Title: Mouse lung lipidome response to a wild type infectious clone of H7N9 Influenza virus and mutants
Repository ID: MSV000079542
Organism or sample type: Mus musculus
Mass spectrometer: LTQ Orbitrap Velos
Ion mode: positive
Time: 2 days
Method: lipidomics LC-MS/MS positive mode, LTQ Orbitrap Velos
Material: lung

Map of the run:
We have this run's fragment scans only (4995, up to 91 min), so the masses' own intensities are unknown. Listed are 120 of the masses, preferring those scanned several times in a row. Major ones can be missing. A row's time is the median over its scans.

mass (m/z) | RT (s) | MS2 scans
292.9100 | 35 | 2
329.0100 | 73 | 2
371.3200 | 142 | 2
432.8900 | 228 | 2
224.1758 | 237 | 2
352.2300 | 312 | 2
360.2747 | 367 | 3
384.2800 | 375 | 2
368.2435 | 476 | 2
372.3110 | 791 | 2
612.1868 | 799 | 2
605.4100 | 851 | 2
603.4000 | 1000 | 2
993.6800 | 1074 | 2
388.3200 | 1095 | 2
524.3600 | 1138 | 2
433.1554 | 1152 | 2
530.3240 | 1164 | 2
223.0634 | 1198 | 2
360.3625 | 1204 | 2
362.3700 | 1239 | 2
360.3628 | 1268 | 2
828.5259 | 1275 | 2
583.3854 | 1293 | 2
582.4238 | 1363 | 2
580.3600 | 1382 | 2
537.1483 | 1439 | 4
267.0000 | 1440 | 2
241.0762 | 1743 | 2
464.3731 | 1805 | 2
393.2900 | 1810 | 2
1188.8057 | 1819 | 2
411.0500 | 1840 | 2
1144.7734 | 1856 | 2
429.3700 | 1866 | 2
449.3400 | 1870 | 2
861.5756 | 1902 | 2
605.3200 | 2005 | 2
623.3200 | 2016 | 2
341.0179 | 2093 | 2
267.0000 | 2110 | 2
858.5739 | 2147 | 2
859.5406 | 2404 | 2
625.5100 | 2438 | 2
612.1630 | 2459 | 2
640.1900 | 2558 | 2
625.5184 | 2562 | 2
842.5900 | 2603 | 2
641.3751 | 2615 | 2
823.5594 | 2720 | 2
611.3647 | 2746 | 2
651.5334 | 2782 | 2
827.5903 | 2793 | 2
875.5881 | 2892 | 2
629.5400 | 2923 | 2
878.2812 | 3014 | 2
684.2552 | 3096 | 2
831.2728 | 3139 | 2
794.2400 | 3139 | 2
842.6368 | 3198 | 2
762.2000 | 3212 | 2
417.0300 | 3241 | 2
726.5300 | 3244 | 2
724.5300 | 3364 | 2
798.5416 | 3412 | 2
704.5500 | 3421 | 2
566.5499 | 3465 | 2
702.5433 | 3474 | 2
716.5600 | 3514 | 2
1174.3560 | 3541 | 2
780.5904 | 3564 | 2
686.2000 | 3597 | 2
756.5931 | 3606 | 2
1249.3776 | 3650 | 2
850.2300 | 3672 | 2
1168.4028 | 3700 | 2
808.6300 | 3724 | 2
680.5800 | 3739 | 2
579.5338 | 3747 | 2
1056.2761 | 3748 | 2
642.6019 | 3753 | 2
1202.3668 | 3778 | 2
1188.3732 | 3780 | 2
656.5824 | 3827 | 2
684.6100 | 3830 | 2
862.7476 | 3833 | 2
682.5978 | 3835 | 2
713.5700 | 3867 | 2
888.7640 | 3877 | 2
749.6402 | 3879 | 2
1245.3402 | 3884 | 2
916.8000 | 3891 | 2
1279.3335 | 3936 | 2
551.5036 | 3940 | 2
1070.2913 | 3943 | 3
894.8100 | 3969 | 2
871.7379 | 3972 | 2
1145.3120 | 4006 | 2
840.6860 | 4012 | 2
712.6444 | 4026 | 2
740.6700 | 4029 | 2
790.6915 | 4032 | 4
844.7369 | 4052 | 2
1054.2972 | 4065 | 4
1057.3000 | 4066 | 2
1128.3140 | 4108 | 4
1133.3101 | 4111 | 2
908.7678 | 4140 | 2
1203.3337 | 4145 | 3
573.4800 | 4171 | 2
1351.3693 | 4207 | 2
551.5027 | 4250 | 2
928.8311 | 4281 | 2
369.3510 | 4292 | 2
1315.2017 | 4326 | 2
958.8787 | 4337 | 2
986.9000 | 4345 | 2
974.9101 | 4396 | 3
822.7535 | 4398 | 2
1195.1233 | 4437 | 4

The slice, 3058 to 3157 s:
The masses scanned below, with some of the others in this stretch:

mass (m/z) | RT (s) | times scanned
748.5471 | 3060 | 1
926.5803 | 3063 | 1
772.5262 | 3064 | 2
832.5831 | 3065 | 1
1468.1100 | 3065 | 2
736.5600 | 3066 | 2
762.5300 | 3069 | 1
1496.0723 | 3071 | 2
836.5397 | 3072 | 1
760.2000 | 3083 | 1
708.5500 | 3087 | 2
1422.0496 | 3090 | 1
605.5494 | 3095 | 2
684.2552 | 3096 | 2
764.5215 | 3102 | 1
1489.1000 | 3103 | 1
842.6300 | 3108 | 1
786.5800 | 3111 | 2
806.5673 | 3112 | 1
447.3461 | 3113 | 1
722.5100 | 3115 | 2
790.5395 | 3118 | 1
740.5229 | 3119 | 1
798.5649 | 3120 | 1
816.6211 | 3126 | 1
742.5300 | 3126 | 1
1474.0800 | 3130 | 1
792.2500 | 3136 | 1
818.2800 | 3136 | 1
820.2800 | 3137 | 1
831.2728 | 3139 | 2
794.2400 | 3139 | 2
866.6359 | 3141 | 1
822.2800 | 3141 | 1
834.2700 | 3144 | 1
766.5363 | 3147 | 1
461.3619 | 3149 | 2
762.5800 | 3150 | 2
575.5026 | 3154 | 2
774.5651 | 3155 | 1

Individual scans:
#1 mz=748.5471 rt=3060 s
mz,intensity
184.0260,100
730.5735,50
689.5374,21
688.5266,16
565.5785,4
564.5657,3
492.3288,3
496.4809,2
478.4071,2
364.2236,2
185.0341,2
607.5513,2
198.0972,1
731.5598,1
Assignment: Ion formula probably C40H79NO9P+. A better scan would help confirm this. Some main peaks are unassigned, so the spectrum may be mixed.

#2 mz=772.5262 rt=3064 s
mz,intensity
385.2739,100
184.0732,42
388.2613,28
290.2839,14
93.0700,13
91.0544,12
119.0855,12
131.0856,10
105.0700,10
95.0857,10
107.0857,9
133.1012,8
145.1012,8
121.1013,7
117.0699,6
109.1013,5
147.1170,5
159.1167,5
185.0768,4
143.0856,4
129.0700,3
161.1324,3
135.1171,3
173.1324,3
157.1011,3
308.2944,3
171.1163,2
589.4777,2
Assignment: Likely formula C45H74NO7P ([M+H]+, ion C45H75NO7P+).
Peaks: 91.0544: C7H7+; 93.0700: C7H9+; 95.0857: C7H11+; 105.0700: C8H9+; 107.0857: C8H11+; 109.1013: C8H13+; 117.0699: C9H9+; 119.0855: C9H11+; 121.1013: C9H13+; 131.0856: C10H11+; 133.1012: C10H13+; 145.1012: C11H13+; 147.1170: C11H15+; 159.1167: C12H15+; 184.0732: C5H15NO4P+; 290.2839: C20H36N+; 385.2739: C25H37O3+; 388.2613: C20H39NO4P+

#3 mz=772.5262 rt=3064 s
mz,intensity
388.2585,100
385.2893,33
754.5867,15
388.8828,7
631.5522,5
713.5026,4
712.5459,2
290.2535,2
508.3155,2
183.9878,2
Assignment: Composition C45H75NO7P+; not identified further. A better scan would help confirm this.

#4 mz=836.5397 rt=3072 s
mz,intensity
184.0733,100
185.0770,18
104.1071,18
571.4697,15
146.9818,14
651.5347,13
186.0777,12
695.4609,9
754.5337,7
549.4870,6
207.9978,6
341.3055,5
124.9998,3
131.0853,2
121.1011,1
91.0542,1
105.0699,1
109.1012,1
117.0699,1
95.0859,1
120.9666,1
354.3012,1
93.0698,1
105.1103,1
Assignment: Likely formula C46H78NO10P ([M+H]+, ion C46H79NO10P+).
Peaks: 104.1071: C5H14NO+; 184.0733: C5H15NO4P+; 341.3055: C21H41O3+; 549.4870: C35H65O4+

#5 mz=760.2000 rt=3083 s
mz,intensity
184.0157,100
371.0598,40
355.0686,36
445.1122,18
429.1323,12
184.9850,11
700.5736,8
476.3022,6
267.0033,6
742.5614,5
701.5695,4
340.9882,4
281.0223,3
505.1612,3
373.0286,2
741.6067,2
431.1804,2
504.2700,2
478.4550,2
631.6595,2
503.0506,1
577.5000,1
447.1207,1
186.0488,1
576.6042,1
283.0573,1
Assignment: Likely siloxane background ion. A better scan would help confirm this.

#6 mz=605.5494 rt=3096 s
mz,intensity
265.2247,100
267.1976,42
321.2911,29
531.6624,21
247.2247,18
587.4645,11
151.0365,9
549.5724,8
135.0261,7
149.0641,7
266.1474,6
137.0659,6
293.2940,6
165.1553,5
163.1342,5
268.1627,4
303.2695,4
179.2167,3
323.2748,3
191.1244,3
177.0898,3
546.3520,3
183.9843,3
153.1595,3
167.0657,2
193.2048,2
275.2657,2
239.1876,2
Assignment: Composition C39H73O4+; not identified further. A better scan would help confirm this.

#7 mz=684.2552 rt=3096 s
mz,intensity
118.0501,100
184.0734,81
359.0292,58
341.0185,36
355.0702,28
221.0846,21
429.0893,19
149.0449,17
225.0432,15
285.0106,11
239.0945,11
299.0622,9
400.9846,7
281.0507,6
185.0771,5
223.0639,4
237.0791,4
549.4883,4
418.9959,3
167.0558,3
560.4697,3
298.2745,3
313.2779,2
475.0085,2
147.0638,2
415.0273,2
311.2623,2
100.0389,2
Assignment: Likely siloxane background ion.

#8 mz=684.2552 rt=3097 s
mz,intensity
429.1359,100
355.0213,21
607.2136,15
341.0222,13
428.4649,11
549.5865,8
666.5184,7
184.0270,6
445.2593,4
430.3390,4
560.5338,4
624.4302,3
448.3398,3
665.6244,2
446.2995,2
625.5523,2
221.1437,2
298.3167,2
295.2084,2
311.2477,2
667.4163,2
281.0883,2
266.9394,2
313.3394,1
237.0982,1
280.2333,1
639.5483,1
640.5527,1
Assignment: Likely siloxane background ion. A better scan would help confirm this.

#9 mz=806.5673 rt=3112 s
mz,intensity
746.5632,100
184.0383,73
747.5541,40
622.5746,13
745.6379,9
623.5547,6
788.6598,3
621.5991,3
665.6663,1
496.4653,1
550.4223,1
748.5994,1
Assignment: Likely formula C46H80NO8P ([M+H]+, ion C46H81NO8P+). Class: Glycerophospholipids.
Peaks: 623.5547: C39H76O3P+ (loss of C7H5NO5); 746.5632: C45H79O6P+•; 747.5541: C44H78NO6P+•

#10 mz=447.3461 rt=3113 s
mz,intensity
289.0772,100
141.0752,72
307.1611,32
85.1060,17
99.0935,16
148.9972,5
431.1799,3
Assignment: Ion formula probably C28H47O4+. A better scan would help confirm this. Some main peaks are unassigned, so the spectrum may be mixed.

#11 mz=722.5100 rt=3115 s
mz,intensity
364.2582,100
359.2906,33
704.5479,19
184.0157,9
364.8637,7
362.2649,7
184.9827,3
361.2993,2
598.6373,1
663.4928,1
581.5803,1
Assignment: Composition C41H73NO7P+; not identified further. A better scan would help confirm this.

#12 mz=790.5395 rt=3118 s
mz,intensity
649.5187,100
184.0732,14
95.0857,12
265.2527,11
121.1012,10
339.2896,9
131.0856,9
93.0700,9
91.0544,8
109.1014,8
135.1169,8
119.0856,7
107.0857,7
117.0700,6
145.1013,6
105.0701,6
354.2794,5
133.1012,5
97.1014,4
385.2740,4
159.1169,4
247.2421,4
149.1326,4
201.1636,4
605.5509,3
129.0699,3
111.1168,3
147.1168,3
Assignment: Composition C45H77NO8P+; not identified further.
Peaks: 91.0544: C7H7+; 93.0700: C7H9+; 95.0857: C7H11+; 97.1014: C7H13+; 105.0701: C8H9+; 107.0857: C8H11+; 109.1014: C8H13+; 117.0700: C9H9+; 119.0856: C9H11+; 121.1012: C9H13+; 131.0856: C10H11+; 133.1012: C10H13+; 135.1169: C10H15+; 145.1013: C11H13+; 159.1169: C12H15+; 184.0732: C5H15NO4P+; 265.2527: C18H33O+; 339.2896: C21H39O3+; 354.2794: C24H36NO+; 385.2740: C25H37O3+; 649.5187: C43H69O4+ (loss of C2H8NO4P)

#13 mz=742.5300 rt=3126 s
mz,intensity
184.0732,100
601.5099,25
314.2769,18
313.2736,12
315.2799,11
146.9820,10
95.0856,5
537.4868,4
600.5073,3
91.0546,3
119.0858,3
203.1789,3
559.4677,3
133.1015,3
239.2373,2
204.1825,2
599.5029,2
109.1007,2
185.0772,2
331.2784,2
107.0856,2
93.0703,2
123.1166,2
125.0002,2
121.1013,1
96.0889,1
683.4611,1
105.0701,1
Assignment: Ion formula probably C41H75NO8P+. The selected precursor is its M+2 isotope peak.

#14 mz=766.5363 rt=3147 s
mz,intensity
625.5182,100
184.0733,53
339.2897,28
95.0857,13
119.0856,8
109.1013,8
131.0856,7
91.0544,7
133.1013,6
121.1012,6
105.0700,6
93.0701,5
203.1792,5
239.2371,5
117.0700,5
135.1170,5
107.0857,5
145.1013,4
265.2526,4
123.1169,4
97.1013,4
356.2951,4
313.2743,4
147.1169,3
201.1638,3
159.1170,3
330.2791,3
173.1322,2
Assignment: Composition C43H77NO8P+; not identified further.

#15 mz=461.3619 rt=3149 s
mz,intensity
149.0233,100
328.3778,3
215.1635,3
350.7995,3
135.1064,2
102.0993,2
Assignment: Ion formula probably C29H49O4+.
Peaks: 149.0233: C8H5O3+
Possible structures for C29H48O4 [M+H]+ (probability): 1-O-decyl 2-O-undecyl benzene-1,2-dicarboxylate, CCCCCCCCCCCOC(=O)c1ccccc1C(=O)OCCCCCCCCCC 17%; 1-O-decyl 2-O-(9-methyldecyl) benzene-1,2-dicarboxylate, CCCCCCCCCCOC(=O)c1ccccc1C(=O)OCCCCCCCCC(C)C 7%; 1-O-hexadecyl 2-O-(3-methylbutyl) benzene-1,2-dicarboxylate, CCCCCCCCCCCCCCCCOC(=O)c1ccccc1C(=O)OCCC(C)C 5%; 2-O-(8-methylnonyl) 1-O-undecyl benzene-1,2-dicarboxylate, CCCCCCCCCCCOC(=O)c1ccccc1C(=O)OCCCCCCCC(C)C 5%; 2-O-hexan-3-yl 1-O-pentadecyl benzene-1,2-dicarboxylate, CCCCCCCCCCCCCCCOC(=O)c1ccccc1C(=O)OC(CC)CCC 4%; other 62%

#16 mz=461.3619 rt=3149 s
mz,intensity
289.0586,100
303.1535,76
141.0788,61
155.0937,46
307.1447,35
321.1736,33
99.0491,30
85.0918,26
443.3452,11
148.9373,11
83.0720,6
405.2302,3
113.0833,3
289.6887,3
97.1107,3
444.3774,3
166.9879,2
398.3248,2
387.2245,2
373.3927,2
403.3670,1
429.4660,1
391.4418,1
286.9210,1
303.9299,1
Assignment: Ion formula probably C29H49O4+. A better scan would help confirm this. Some main peaks are unassigned, so the spectrum may be mixed.

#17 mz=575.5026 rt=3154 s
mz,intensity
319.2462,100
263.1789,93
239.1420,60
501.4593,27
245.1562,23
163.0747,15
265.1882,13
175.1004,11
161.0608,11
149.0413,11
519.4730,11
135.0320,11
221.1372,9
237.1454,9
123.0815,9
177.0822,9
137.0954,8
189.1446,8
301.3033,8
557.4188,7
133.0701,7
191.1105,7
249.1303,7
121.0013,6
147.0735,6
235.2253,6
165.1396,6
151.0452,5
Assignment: Composition C37H67O4+; not identified further. A better scan would help confirm this.

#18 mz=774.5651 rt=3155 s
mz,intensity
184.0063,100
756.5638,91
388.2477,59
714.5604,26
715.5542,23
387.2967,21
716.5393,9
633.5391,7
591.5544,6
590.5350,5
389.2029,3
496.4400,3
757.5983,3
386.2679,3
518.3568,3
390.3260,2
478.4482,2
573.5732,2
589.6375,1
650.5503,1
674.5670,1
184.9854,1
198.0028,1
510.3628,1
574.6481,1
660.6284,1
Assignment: Ion formula probably C42H81NO9P+. A better scan would help confirm this.

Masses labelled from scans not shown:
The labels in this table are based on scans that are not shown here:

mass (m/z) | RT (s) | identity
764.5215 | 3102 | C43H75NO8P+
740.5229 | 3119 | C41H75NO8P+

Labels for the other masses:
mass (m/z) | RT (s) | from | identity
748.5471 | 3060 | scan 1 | tentatively C40H79NO9P+ (the spectrum may be mixed)
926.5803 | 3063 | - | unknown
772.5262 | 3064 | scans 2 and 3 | probably C45H74NO7P [M+H]+
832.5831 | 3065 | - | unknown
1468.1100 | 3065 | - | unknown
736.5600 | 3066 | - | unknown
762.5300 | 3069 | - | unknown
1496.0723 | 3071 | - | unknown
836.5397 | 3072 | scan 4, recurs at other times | probably C46H78NO10P [M+H]+ (perhaps background, or a peak's tail)
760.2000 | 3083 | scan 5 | probably a siloxane background ion
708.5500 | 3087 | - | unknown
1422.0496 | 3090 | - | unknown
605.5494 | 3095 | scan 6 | probably C39H73O4+
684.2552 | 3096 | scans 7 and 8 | probably a siloxane background ion
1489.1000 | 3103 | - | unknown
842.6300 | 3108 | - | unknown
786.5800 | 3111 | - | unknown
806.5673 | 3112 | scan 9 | probably C46H80NO8P [M+H]+
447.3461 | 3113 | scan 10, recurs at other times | tentatively C28H47O4+ (the spectrum may be mixed) (perhaps background, or a peak's tail)
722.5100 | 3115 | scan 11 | probably C41H73NO7P+
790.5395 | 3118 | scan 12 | C45H77NO8P+
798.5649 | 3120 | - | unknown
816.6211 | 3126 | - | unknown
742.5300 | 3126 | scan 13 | perhaps an isotope peak of C41H75NO8P+
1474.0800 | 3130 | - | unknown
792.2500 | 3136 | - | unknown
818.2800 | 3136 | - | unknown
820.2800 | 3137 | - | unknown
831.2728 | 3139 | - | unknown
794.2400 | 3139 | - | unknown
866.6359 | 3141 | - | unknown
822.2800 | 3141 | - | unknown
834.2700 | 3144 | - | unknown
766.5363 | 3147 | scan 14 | probably C43H77NO8P+
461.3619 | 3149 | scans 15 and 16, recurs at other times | tentatively C29H49O4+ (perhaps background, or a peak's tail)
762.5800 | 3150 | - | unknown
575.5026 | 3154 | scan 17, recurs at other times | probably C37H67O4+ (perhaps background, or a peak's tail)
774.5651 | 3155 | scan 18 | tentatively C42H81NO9P+